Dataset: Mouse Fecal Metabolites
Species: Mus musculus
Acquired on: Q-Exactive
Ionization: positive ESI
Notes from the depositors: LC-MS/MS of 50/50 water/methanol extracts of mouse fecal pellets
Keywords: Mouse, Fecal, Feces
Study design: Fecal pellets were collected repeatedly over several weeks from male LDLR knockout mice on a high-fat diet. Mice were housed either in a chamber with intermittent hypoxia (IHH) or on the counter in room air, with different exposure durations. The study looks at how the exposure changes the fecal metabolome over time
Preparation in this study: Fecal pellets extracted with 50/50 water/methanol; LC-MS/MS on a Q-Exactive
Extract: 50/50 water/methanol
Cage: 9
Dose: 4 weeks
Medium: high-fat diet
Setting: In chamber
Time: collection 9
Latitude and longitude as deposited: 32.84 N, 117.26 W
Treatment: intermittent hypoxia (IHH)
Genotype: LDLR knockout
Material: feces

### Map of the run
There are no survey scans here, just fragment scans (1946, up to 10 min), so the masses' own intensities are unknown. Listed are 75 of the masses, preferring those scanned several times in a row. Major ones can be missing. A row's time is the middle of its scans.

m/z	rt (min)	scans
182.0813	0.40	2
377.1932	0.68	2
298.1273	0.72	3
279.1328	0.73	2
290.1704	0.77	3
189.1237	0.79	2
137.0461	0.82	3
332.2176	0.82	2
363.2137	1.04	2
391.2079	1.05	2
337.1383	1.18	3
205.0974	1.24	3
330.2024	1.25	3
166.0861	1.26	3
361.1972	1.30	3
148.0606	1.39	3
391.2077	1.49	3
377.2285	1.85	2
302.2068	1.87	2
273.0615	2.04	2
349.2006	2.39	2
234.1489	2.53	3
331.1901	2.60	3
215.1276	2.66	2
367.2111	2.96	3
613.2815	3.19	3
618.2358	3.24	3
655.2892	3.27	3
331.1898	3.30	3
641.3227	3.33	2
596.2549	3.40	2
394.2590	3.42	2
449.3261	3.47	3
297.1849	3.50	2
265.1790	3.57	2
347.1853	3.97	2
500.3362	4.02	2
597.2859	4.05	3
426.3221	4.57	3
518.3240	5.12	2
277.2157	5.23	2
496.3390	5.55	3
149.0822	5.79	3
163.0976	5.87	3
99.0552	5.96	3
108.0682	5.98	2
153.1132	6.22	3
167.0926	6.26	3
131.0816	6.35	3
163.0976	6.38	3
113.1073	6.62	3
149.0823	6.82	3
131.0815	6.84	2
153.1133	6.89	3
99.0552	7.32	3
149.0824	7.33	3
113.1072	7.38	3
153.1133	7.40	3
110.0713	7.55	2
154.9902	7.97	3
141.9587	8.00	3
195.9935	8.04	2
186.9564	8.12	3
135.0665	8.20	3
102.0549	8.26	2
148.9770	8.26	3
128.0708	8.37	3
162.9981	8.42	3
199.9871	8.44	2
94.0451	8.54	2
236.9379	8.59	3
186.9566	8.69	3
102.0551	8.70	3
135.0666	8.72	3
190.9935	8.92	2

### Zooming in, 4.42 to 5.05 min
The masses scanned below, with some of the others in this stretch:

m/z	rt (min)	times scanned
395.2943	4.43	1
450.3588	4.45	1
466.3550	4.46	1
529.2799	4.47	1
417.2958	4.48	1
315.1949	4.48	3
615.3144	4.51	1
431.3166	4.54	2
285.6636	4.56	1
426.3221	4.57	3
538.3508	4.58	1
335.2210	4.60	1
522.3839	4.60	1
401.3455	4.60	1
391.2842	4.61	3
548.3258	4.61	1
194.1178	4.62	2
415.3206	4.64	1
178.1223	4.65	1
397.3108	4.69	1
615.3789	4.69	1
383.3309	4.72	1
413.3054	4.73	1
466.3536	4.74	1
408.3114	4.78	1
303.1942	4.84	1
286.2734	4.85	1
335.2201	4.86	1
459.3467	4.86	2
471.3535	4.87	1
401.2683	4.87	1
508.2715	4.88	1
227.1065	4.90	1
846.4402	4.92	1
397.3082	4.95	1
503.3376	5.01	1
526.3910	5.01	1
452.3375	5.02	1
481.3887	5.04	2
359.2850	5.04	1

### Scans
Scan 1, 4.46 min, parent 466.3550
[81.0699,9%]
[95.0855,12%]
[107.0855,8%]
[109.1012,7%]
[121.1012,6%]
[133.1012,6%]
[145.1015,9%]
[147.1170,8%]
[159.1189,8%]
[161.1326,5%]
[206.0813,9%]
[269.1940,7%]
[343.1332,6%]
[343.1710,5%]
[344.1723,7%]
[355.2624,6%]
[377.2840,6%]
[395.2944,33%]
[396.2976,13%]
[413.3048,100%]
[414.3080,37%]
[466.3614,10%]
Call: Ion C27H48NO5+, likely [M+NH4]+ of C27H44O5; structure open. Estimated probability 0.92. Likely class: Steroids and steroid derivatives.
Fragment ions:
  413.3048: C27H41O3+ (2 H2O + NH3 lost)
  395.2944: C27H39O2+
  377.2840: C27H37O+
  355.2624: C24H35O2+
  206.0813: C11H12NO3+
  161.1326: C12H17+
  147.1170: C11H15+
  145.1015: C11H13+
  133.1012: C10H13+
  121.1012: C9H13+
  109.1012: C8H13+
  107.0855: C8H11+
  95.0855: C7H11+
  81.0699: C6H9+
Structure candidates for C27H44O5 [M+NH4]+, most likely first:
  0.31 CC(=CCCC(C)C1CCC2C3C(O)CC4CC(O)CCC4(C)C3CC(O)C12C)C(=O)O
  0.07 C=CCC1C(O)C2C(CC(O)C3(C)C(C(C)CCC(=O)O)CCC23)C2(C)CCC(O)CC12
  0.62 none of these

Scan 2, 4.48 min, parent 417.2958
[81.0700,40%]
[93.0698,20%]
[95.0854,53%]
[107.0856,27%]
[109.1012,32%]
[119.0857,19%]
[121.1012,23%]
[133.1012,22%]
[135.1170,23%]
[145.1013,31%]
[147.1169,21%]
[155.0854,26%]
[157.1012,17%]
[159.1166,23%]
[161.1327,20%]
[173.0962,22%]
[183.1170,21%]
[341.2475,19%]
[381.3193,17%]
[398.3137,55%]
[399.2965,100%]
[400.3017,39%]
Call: Losses from the precursor: HCl to 381.3193. Small ions: 161.1327 C12H17+, 159.1166 C12H15+, 157.1012 C12H13+, 155.0854 C12H11+, 147.1169 C11H15+, 145.1013 C11H13+, 135.1170 C10H15+, 133.1012 C10H13+, 121.1012 C9H13+, 119.0857 C9H11+, 109.1012 C8H13+, 107.0856 C8H11+, 95.0854 C7H11+, 93.0698 C7H9+, 81.0700 C6H9+. No confident formula. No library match.

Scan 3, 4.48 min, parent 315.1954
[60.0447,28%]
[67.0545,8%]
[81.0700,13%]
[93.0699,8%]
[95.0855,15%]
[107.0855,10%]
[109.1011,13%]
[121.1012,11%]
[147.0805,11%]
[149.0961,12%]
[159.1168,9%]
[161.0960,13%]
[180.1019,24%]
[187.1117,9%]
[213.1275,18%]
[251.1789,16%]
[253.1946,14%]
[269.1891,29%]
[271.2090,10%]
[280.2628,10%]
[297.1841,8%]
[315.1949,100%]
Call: Ion formula C20H27O3+; adduct and structure open. Estimated probability 1.00.
Fragment ions:
  315.1949: C20H27O3+ (precursor)
  297.1841: C20H25O2+ (H2O lost)
  269.1891: C19H25O+ (CH2O2 lost)
  253.1946: C19H25+ (CH2O3 lost)
  251.1789: C19H23+ (CH2O2 + H2O lost)
  213.1275: C15H17O+
  187.1117: C13H15O+
  161.0960: C11H13O+
  159.1168: C12H15+
  149.0961: C10H13O+
  147.0805: C10H11O+
  121.1012: C9H13+
  109.1011: C8H13+
  107.0855: C8H11+
  95.0855: C7H11+
  93.0699: C7H9+
  81.0700: C6H9+
  67.0545: C5H7+

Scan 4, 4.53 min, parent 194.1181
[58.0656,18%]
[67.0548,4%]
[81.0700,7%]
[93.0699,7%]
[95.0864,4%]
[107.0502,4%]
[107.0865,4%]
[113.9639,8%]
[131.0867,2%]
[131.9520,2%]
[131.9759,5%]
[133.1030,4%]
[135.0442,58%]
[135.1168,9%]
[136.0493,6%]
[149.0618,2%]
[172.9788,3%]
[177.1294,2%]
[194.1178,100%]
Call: Ion formula C11H16NO2+; adduct and structure open. Estimated probability 1.00.
Fragment ions:
  194.1178: C11H16NO2+ (precursor)
  135.1168: C10H15+ (CHNO2 lost)
  135.0442: C8H7O2+ (C3H9N lost)
  107.0865: C8H11+ (C3H5NO2 lost)
  107.0502: C7H7O+ (C4H9NO lost)
  95.0864: C7H11+ (C4H5NO2 lost)
  93.0699: C7H9+
  81.0700: C6H9+
  67.0548: C5H7+
  58.0656: C3H8N+

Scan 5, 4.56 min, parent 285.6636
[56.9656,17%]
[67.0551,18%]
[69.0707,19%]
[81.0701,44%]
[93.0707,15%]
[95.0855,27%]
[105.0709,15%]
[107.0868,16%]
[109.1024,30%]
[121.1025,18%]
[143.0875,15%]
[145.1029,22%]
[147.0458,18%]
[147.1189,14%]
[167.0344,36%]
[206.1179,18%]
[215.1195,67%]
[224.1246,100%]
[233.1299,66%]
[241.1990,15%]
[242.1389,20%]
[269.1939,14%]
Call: Small ions: 81.0701 C6H9+, 69.0707 C5H9+, 67.0551 C5H7+. No confident formula. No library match.

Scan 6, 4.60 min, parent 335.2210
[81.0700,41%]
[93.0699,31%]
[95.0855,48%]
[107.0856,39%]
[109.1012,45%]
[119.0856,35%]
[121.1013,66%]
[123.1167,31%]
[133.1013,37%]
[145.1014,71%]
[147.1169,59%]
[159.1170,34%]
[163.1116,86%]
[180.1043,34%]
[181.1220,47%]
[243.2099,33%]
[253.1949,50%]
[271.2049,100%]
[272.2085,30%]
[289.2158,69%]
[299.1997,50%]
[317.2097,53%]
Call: Ion C20H31O4+, likely [M+H]+ of C20H30O4; structure open. Estimated probability 0.96.
Fragment ions:
  317.2097: C20H29O3+ (H2O lost)
  299.1997: C20H27O2+ (2 H2O lost)
  289.2158: C19H29O2+ (CH2O2 lost)
  271.2049: C19H27O+ (CH2O2 + H2O lost)
  253.1949: C19H25+
  243.2099: C18H27+ (C2H4O4 lost)
  181.1220: C11H17O2+
  163.1116: C11H15O+
  159.1170: C12H15+
  147.1169: C11H15+
  145.1014: C11H13+
  133.1013: C10H13+
  123.1167: C9H15+
  121.1013: C9H13+
  119.0856: C9H11+
  109.1012: C8H13+
  107.0856: C8H11+
  95.0855: C7H11+
  93.0699: C7H9+
  81.0700: C6H9+
Structure candidates for C20H30O4 [M+H]+, most likely first:
  0.14 C=CC1(C)CC(O)C2(CCC3C(C)(C(=O)O)CCCC3(C)C2=O)C1
  0.06 CC1(C(=O)O)CCCC2(C)C3CCC4CC3(CCC12)CC4C(=O)O
  0.05 CC(C)C1=CC23CCC4C(C)(C(=O)O)CCCC4(C)C2CC1OO3
  0.04 CC1C(=O)C23CCC4C(C)(C(=O)O)CCCC4(C)C2(O)CCC1C3
  0.03 Agathic acid, C=C1CCC2C(C)(C(=O)O)CCCC2(C)C1CCC(C)=CC(=O)O
  0.68 none of these

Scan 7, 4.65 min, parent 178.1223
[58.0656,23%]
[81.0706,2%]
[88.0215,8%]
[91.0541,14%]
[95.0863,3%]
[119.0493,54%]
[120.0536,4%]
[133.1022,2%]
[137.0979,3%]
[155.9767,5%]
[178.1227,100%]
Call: Ion formula C11H16NO+; adduct and structure open. Estimated probability 1.00.
Fragment ions:
  178.1227: C11H16NO+ (precursor)
  119.0493: C8H7O+ (C3H9N lost)
  95.0863: C7H11+ (C4H5NO lost)
  91.0541: C7H7+ (C4H9NO lost)
  58.0656: C3H8N+
Structure candidates for C11H16NO [M]+, most likely first:
  0.28 (3-formylphenyl)methyl-trimethylazanium, C[N+](C)(C)Cc1cccc(C=O)c1
  0.27 (2-formylphenyl)methyl-trimethylazanium, C[N+](C)(C)Cc1ccccc1C=O
  0.16 trimethyl(phenacyl)azanium, C[N+](C)(C)CC(=O)c1ccccc1
  0.04 (4-formylphenyl)methyl-trimethylazanium, C[N+](C)(C)Cc1ccc(C=O)cc1
  0.25 none of these

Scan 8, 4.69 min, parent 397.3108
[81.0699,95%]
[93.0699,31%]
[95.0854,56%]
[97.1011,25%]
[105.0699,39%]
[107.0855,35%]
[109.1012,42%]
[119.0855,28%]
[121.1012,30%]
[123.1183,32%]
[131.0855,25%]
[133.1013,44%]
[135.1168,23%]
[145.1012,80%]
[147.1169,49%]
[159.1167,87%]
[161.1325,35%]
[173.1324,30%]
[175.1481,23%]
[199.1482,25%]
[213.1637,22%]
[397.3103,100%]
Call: Ion formula C27H41O2+; adduct and structure open. Estimated probability 1.00. Likely class: Steroids and steroid derivatives.
Fragment ions:
  397.3103: C27H41O2+ (precursor)
  213.1637: C16H21+
  199.1482: C15H19+
  175.1481: C13H19+
  173.1324: C13H17+
  161.1325: C12H17+
  159.1167: C12H15+
  147.1169: C11H15+
  145.1012: C11H13+
  135.1168: C10H15+
  133.1013: C10H13+
  131.0855: C10H11+
  121.1012: C9H13+
  119.0855: C9H11+
  109.1012: C8H13+
  107.0855: C8H11+
  105.0699: C8H9+
  97.1011: C7H13+
  95.0854: C7H11+
  93.0699: C7H9+
  81.0699: C6H9+

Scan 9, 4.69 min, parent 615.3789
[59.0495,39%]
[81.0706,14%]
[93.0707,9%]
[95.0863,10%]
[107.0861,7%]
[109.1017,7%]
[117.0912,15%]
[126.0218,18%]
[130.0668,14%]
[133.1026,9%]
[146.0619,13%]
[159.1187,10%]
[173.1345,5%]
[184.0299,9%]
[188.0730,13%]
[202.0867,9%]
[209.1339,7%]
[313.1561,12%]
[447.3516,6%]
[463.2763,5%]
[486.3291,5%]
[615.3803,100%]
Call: Small ions: 109.1017 C8H13+, 107.0861 C8H11+, 95.0863 C7H11+, 93.0707 C7H9+, 81.0706 C6H9+, 59.0495 C3H7O+. No confident formula. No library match.

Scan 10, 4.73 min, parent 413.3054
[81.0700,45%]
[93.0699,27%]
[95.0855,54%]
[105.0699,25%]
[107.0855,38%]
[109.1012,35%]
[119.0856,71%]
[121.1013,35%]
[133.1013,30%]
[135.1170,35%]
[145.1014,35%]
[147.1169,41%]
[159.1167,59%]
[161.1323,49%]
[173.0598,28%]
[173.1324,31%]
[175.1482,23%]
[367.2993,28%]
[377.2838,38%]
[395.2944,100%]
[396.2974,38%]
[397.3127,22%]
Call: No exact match. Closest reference: Asiatic Acid, CC1CCC2(C(=O)O)CCC3(C)C(=CCC4C5(C)CC(O)C(O)C(C)(CO)C5CCC43C)C2C1C ([M+H-H2O]+ 471.3469), shifted by -58.0419 (-C3H6O). That gives C27H41O3+. Treat the relationship as a lead only.
Fragment ions:
  395.2944: C27H39O2+ (H2O lost)
  377.2838: C27H37O+ (2 H2O lost)
  367.2993: C26H39O+ (CH2O2 lost)
  175.1482: C13H19+
  173.1324: C13H17+
  161.1323: C12H17+
  159.1167: C12H15+
  147.1169: C11H15+
  145.1014: C11H13+
  135.1170: C10H15+
  133.1013: C10H13+
  121.1013: C9H13+
  119.0856: C9H11+
  109.1012: C8H13+
  107.0855: C8H11+
  105.0699: C8H9+
  95.0855: C7H11+
  93.0699: C7H9+
  81.0700: C6H9+

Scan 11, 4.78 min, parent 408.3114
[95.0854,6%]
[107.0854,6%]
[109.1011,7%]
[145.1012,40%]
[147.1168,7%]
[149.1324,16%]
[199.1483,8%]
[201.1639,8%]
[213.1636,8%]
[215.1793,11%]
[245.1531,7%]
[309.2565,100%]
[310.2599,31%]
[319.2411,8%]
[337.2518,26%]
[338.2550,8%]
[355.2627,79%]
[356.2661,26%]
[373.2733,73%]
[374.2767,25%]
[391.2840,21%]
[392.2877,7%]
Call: Tentative: 12-Ketolithocholic acid (C24H38O4, [M+NH4]+), CC(CCC(=O)O)C1CCC2C3CCC4CC(O)CCC4(C)C3CC(=O)C12C, or a close isomer. Compound class: Lipids and lipid-like molecules > Steroids and steroid derivatives.
Fragment ions:
  391.2840: C24H39O4+ (NH3 lost)
  373.2733: C24H37O3+ (H2O + NH3 lost)
  355.2627: C24H35O2+ (2 H2O + NH3 lost)
  337.2518: C24H33O+
  309.2565: C23H33+
  215.1793: C16H23+
  213.1636: C16H21+
  201.1639: C15H21+
  199.1483: C15H19+
  149.1324: C11H17+
  147.1168: C11H15+
  145.1012: C11H13+
  109.1011: C8H13+
  107.0854: C8H11+
  95.0854: C7H11+

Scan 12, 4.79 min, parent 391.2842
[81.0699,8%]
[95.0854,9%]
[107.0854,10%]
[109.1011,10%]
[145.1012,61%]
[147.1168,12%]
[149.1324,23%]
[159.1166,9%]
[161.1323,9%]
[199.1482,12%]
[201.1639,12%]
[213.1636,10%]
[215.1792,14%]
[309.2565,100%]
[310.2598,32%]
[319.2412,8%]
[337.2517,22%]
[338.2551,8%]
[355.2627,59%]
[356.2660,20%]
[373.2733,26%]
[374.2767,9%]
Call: 12-Ketolithocholic acid, C24H38O4, [M+H]+, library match (level 2). SMILES C1CC(O)CC2CCC3C(CC(=O)C4(C)C(C(C)CCC(=O)O)CCC34)C12C No standard was run, so an isomer is possible. Compound class: Lipids and lipid-like molecules / Steroids and steroid derivatives.
Fragment ions:
  373.2733: C24H37O3+ (H2O lost)
  355.2627: C24H35O2+ (2 H2O lost)
  337.2517: C24H33O+ (3 H2O lost)
  319.2412: C24H31+
  309.2565: C23H33+
  215.1792: C16H23+
  213.1636: C16H21+
  201.1639: C15H21+
  199.1482: C15H19+
  161.1323: C12H17+
  159.1166: C12H15+
  149.1324: C11H17+
  147.1168: C11H15+
  145.1012: C11H13+
  109.1011: C8H13+
  107.0854: C8H11+
  95.0854: C7H11+
  81.0699: C6H9+

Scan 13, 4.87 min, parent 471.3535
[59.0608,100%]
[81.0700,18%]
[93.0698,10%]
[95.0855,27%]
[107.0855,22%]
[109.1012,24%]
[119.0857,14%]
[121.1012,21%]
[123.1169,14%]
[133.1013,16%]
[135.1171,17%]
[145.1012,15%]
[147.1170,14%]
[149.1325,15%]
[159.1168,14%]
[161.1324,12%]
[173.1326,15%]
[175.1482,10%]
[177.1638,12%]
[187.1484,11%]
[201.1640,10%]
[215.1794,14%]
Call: The ion is best explained as C30H45F2N2+.
Fragment ions:
  215.1794: C16H23+
  201.1640: C15H21+
  187.1484: C14H19+
  177.1638: C13H21+
  175.1482: C13H19+
  173.1326: C13H17+
  161.1324: C12H17+
  159.1168: C12H15+
  149.1325: C11H17+
  147.1170: C11H15+
  145.1012: C11H13+
  135.1171: C10H15+
  133.1013: C10H13+
  123.1169: C9H15+
  121.1012: C9H13+
  119.0857: C9H11+
  109.1012: C8H13+
  107.0855: C8H11+
  95.0855: C7H11+
  93.0698: C7H9+
  81.0700: C6H9+
  59.0608: C2H7N2+

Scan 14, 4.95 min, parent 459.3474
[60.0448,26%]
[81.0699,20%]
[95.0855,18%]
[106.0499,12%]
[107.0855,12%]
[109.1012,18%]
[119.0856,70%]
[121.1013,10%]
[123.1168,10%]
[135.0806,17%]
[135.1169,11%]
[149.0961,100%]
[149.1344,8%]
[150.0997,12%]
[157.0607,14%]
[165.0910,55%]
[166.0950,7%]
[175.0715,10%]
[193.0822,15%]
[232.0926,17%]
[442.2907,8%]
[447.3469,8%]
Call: Ion formula C29H47O4+; adduct and structure open. Estimated probability 0.97.
Fragment ions:
  165.0910: C10H13O2+
  149.0961: C10H13O+
  135.1169: C10H15+
  135.0806: C9H11O+
  123.1168: C9H15+
  121.1013: C9H13+
  119.0856: C9H11+
  109.1012: C8H13+
  107.0855: C8H11+
  95.0855: C7H11+
  81.0699: C6H9+

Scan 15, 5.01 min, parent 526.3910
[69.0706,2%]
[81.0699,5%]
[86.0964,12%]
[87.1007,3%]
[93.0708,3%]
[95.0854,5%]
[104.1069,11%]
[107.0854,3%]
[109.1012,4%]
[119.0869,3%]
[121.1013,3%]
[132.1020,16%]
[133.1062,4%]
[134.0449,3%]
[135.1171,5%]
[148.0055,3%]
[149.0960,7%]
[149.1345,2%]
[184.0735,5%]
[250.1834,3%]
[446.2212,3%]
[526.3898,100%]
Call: Small ions: 135.1171 C10H15+, 121.1013 C9H13+, 109.1012 C8H13+, 107.0854 C8H11+, 104.1069 C5H14NO+, 95.0854 C7H11+, 93.0708 C7H9+, 86.0964 C5H12N+, 81.0699 C6H9+, 69.0706 C5H9+. Possible markers: 104.1069 (choline). No confident formula. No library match. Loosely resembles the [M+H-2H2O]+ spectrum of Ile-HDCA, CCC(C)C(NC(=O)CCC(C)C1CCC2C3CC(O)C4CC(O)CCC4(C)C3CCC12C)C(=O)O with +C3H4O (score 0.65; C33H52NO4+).

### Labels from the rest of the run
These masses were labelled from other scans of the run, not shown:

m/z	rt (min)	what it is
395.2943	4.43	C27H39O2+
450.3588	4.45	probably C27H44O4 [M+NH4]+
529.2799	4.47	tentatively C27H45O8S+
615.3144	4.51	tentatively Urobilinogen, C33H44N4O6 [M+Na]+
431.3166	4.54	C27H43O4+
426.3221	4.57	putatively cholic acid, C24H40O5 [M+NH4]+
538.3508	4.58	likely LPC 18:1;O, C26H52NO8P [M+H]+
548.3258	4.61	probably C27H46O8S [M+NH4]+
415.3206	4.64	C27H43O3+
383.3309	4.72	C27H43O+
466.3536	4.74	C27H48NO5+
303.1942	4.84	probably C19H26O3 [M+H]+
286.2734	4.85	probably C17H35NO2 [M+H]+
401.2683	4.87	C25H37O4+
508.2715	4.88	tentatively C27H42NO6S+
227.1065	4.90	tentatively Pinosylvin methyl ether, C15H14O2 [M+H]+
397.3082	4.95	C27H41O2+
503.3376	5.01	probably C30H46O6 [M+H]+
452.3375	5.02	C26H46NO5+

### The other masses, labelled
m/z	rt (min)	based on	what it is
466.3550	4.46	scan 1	probably C27H44O5 [M+NH4]+
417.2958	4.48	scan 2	not assigned
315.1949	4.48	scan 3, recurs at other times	C20H27O3+ (perhaps background, or a peak's tail)
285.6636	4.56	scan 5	not assigned
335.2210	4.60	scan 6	probably C20H30O4 [M+H]+
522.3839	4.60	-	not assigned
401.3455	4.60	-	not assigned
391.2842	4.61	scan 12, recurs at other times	putatively 12-Ketolithocholic acid, C24H38O4 [M+H]+ (perhaps background, or a peak's tail)
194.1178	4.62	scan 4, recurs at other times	C11H16NO2+ (perhaps background, or a peak's tail)
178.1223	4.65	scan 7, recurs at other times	C11H16NO+ (perhaps background, or a peak's tail)
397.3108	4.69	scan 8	C27H41O2+
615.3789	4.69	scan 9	not assigned
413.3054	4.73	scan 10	C27H41O3+
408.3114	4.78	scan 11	tentatively 12-Ketolithocholic acid or an isomer, C24H38O4 [M+NH4]+
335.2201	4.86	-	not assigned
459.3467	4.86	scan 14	C29H47O4+
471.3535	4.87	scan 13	C30H45F2N2+
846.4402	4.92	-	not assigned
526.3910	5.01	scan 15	not assigned
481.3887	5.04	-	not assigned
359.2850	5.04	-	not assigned